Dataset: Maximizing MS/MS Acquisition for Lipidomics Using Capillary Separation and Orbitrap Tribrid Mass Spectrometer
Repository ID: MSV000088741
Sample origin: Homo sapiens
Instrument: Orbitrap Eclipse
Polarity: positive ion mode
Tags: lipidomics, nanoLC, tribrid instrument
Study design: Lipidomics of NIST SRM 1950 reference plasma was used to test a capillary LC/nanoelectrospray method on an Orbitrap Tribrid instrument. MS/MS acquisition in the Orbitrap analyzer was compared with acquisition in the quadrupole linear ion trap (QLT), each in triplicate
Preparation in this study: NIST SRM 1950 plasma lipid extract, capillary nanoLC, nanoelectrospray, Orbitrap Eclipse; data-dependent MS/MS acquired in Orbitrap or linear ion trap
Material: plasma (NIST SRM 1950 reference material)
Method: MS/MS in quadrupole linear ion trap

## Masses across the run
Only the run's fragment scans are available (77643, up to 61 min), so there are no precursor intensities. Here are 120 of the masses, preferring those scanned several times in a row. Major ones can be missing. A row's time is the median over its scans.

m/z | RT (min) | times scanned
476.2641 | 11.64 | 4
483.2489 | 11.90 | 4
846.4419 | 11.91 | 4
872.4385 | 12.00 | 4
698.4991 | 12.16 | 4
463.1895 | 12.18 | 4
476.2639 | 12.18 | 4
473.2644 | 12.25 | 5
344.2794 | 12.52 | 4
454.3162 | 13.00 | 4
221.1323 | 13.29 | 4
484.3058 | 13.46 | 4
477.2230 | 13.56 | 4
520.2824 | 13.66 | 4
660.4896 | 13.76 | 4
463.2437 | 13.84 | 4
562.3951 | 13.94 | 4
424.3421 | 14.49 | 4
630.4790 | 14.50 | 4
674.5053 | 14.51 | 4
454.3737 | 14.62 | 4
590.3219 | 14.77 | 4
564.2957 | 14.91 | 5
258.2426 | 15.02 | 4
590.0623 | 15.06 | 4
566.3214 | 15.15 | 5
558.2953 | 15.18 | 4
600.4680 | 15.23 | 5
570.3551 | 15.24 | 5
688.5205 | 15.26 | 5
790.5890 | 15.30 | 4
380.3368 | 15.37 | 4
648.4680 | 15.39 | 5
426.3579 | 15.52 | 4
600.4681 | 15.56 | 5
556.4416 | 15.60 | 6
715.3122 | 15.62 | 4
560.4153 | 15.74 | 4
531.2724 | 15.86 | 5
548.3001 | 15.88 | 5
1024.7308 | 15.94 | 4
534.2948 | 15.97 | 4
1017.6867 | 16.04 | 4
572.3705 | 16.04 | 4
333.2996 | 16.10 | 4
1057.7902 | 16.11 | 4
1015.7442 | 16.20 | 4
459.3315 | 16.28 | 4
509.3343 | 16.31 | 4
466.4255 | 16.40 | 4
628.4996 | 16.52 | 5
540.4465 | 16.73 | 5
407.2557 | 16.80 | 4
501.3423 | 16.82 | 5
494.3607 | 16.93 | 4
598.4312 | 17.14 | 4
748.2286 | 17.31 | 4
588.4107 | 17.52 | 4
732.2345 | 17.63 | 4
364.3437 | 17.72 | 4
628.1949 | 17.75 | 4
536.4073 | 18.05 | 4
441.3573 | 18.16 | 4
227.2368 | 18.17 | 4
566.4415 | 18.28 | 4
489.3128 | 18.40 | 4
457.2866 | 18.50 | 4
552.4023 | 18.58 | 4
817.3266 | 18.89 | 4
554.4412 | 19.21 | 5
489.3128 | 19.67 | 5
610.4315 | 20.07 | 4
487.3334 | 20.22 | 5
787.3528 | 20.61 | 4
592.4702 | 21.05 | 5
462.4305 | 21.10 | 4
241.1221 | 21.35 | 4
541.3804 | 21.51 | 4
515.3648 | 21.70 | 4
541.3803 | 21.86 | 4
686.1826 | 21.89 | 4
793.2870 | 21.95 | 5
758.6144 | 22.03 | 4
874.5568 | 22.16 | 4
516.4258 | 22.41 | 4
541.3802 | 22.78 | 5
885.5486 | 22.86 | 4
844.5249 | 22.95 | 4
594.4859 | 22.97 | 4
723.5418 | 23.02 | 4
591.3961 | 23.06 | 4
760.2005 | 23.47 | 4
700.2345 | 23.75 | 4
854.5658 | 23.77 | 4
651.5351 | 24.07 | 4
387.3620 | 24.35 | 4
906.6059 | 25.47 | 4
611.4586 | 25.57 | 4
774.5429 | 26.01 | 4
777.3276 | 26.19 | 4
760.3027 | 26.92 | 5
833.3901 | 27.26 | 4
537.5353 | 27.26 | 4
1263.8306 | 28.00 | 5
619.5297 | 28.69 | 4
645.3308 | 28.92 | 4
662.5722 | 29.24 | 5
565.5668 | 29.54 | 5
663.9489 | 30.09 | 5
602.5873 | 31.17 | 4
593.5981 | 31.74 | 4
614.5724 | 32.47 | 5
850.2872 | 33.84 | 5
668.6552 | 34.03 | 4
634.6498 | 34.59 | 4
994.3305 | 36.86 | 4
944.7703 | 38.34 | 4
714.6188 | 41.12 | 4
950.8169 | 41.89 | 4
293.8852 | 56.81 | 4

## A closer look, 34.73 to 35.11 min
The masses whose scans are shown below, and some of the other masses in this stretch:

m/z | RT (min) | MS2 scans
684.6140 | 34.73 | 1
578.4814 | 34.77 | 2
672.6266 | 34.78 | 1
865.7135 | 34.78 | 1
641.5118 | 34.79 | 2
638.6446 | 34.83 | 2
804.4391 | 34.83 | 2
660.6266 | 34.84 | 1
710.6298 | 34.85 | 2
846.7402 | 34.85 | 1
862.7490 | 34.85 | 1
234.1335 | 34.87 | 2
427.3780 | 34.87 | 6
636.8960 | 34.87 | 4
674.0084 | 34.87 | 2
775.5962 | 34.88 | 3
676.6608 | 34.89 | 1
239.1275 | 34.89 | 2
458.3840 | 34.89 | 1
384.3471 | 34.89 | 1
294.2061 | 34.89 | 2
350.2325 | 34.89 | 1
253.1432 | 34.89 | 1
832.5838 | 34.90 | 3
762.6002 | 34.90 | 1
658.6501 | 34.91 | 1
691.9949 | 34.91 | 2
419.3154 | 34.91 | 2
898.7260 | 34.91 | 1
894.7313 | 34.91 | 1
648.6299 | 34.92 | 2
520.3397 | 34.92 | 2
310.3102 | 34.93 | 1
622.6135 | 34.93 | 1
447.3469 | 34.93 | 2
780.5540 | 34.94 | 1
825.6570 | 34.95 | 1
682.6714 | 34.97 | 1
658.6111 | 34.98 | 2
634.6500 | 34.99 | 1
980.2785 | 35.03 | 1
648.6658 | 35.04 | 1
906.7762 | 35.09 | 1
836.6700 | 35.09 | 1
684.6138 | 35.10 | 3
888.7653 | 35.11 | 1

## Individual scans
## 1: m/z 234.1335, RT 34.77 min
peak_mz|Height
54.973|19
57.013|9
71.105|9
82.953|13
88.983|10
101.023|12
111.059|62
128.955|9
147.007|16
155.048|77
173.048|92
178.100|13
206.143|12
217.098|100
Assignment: Best ion formula, uncertain: C10H20NO5+. Much of the strong signal is not assigned to this ion.

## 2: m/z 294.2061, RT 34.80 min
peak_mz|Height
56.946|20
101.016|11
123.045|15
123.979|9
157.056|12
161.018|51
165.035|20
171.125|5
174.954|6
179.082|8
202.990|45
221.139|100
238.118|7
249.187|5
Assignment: Best ion formula, uncertain: C17H28NO3+. Much of the strong signal is not assigned to this ion.

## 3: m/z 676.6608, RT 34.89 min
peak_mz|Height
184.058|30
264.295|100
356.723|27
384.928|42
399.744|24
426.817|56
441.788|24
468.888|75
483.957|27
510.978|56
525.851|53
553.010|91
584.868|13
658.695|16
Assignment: Reads as inorganic or metal-containing ion.

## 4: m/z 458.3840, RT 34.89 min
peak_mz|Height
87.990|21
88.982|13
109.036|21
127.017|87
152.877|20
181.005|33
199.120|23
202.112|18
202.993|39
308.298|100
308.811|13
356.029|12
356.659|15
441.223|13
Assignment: Unassigned.

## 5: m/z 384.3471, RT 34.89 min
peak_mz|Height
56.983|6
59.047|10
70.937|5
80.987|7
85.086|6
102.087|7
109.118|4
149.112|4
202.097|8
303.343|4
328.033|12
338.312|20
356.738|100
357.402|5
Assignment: Best ion formula, uncertain: C23H46NO3+. Much of the strong signal is not assigned to this ion.

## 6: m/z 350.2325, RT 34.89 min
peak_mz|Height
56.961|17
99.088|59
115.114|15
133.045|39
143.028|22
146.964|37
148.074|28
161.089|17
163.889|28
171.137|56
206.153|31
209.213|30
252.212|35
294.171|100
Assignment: Best ion formula, uncertain: C20H32NO4+.

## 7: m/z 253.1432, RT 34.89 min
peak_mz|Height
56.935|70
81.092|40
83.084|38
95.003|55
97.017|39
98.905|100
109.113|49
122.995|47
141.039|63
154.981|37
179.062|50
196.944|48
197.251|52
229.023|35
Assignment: Not annotated.

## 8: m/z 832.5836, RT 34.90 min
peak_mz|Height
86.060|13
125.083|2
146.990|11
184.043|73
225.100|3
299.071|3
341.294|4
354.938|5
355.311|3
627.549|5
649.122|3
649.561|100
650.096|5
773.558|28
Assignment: Ion formula C46H84NNaO8P+; adduct and structure open. This scan alone may not settle the call.

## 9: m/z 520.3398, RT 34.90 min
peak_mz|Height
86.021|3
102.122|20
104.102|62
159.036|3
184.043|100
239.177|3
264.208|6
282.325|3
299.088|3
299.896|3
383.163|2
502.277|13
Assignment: Best ion formula, uncertain: C26H51NO7P+. Class: Glycerophospholipids.

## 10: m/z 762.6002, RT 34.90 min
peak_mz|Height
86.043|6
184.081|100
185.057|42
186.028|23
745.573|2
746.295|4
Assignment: Best ion formula, uncertain: C42H85NO8P+. This scan alone may not settle the call.

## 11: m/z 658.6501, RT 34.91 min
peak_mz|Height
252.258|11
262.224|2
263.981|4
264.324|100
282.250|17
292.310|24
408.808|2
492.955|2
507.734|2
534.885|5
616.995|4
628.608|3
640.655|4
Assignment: Ion formula C44H84NO2+; adduct and structure open. This scan alone may not settle the call. Much of the strong signal is not assigned to this ion.

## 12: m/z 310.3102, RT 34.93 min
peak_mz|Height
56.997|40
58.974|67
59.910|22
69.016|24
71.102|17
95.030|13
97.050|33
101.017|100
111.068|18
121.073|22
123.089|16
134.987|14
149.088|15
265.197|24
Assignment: No confident match or formula.

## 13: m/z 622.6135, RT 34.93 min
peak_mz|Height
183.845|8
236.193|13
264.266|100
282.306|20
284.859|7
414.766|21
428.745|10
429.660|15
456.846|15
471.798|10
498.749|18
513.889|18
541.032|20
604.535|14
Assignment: Best ion formula, uncertain: C40H80NO3+.

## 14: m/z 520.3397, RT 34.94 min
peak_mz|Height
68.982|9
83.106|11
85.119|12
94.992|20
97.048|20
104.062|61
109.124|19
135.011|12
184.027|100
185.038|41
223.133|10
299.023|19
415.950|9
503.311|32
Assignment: Tentatively the lipid LPC 18:2 (C26H50NO7P, [M+H]+). This scan alone may not settle the call.
Fragment ions:
184.027 C8H9O3P+•
223.133 C13H19O3+
503.311 C26H48O7P+

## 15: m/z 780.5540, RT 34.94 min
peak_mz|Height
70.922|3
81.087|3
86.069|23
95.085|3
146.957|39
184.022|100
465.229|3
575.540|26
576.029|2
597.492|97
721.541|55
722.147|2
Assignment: Best ion formula, uncertain: C44H79NO8P+. This scan alone may not settle the call.

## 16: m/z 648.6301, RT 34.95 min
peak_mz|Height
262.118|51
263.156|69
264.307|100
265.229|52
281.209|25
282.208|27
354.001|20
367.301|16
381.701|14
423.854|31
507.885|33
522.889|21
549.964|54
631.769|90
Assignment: Best ion formula, uncertain: C42H82NO3+. This scan alone may not settle the call. Much of the strong signal is not assigned to this ion.

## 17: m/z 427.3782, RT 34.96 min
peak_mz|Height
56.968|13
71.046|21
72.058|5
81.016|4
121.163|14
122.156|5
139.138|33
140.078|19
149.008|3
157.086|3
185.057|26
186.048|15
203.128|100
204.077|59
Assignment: Best ion formula, uncertain: C26H51O4+.

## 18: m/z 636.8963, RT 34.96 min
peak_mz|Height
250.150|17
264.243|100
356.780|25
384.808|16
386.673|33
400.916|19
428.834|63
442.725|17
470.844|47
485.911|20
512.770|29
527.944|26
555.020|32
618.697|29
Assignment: Reads as inorganic or metal-containing ion.

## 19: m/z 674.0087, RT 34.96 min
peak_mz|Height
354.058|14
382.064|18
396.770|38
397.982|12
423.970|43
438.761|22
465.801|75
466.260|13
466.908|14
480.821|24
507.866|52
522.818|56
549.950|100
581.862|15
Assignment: Reads as inorganic or metal-containing ion.

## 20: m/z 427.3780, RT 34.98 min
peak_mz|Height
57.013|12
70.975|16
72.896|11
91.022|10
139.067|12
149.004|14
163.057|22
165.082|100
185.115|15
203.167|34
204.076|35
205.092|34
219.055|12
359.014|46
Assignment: Best ion formula, uncertain: C26H51O4+. This scan alone may not settle the call. Much of the strong signal is not assigned to this ion.

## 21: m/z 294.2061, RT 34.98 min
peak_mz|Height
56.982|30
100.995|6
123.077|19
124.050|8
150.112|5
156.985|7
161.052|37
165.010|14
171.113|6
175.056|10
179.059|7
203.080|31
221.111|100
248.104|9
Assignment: Best ion formula, uncertain: C17H28NO3+. Much of the strong signal is not assigned to this ion.

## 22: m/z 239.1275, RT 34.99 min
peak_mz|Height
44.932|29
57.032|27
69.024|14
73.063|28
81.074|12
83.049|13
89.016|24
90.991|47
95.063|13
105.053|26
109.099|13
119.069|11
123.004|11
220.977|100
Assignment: Not annotated.

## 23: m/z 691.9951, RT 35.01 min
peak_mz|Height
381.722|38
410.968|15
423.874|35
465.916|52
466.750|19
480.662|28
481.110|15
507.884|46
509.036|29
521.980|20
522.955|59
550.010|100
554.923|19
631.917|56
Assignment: Reads as inorganic or metal-containing ion.

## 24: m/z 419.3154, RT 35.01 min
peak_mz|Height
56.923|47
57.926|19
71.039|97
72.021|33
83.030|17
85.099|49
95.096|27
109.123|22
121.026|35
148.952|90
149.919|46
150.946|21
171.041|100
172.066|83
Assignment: Best ion formula, uncertain: C26H43O4+. This scan alone may not settle the call. Much of the strong signal is not assigned to this ion.

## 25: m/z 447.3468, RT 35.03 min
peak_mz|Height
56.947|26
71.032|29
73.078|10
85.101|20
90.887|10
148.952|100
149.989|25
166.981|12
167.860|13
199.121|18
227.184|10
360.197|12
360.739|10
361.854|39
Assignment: Best ion formula, uncertain: C28H47O4+. Much of the strong signal is not assigned to this ion.

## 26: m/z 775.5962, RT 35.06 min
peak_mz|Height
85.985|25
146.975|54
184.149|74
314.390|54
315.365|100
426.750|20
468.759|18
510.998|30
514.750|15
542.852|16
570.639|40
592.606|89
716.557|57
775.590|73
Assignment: Best ion formula, uncertain: C42H84N2O8P+. This scan alone may not settle the call. Much of the strong signal is not assigned to this ion.

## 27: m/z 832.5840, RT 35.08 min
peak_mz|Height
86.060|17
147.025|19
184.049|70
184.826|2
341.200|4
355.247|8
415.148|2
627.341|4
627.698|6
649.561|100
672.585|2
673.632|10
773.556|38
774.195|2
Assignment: Best ion formula, uncertain: C46H84NNaO8P+. This scan alone may not settle the call.

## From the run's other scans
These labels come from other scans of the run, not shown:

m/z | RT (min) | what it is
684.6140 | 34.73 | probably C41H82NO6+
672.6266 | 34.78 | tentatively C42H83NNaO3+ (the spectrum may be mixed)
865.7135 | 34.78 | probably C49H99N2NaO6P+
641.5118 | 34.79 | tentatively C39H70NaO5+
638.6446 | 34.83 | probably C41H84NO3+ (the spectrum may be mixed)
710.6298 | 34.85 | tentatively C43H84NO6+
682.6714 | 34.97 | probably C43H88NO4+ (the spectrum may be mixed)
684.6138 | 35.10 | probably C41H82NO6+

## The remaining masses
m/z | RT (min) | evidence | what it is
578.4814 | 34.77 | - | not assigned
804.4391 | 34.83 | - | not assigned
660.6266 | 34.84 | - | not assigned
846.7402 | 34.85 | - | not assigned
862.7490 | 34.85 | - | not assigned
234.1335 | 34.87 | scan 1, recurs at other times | tentatively C10H20NO5+ (the spectrum may be mixed) (perhaps background, or a peak's tail)
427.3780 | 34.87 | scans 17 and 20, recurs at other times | tentatively C26H51O4+ (perhaps background, or a peak's tail)
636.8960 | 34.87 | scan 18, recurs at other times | probably an inorganic or metal-containing ion (perhaps background, or a peak's tail)
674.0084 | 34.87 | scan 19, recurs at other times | probably an inorganic or metal-containing ion (perhaps background, or a peak's tail)
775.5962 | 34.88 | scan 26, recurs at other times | tentatively C42H84N2O8P+ (the spectrum may be mixed) (perhaps background, or a peak's tail)
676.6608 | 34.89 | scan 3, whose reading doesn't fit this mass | not assigned
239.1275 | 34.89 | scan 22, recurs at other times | not assigned (perhaps background, or a peak's tail)
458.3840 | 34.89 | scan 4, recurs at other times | not assigned (perhaps background, or a peak's tail)
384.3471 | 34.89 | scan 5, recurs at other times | tentatively C23H46NO3+ (the spectrum may be mixed) (perhaps background, or a peak's tail)
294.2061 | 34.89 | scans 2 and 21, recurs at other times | tentatively C17H28NO3+ (the spectrum may be mixed) (perhaps background, or a peak's tail)
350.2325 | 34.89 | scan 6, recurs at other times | tentatively C20H32NO4+ (perhaps background, or a peak's tail)
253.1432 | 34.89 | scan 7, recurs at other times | not assigned (perhaps background, or a peak's tail)
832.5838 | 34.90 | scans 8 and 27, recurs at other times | probably C46H84NNaO8P+ (perhaps background, or a peak's tail)
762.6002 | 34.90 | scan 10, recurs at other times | tentatively C42H85NO8P+ (perhaps background, or a peak's tail)
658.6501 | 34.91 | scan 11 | probably C44H84NO2+ (the spectrum may be mixed)
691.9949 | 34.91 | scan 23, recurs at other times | probably an inorganic or metal-containing ion (perhaps background, or a peak's tail)
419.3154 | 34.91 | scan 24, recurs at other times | tentatively C26H43O4+ (the spectrum may be mixed) (perhaps background, or a peak's tail)
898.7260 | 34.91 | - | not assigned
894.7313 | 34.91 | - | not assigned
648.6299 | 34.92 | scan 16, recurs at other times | tentatively C42H82NO3+ (the spectrum may be mixed) (perhaps background, or a peak's tail)
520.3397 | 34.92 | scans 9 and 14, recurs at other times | tentatively LPC 18:2, C26H50NO7P [M+H]+ (perhaps background, or a peak's tail)
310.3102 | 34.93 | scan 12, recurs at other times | not assigned (perhaps background, or a peak's tail)
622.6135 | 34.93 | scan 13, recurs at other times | tentatively C40H80NO3+ (perhaps background, or a peak's tail)
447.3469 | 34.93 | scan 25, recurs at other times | tentatively C28H47O4+ (the spectrum may be mixed) (perhaps background, or a peak's tail)
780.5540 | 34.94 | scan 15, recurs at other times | tentatively C44H79NO8P+ (perhaps background, or a peak's tail)
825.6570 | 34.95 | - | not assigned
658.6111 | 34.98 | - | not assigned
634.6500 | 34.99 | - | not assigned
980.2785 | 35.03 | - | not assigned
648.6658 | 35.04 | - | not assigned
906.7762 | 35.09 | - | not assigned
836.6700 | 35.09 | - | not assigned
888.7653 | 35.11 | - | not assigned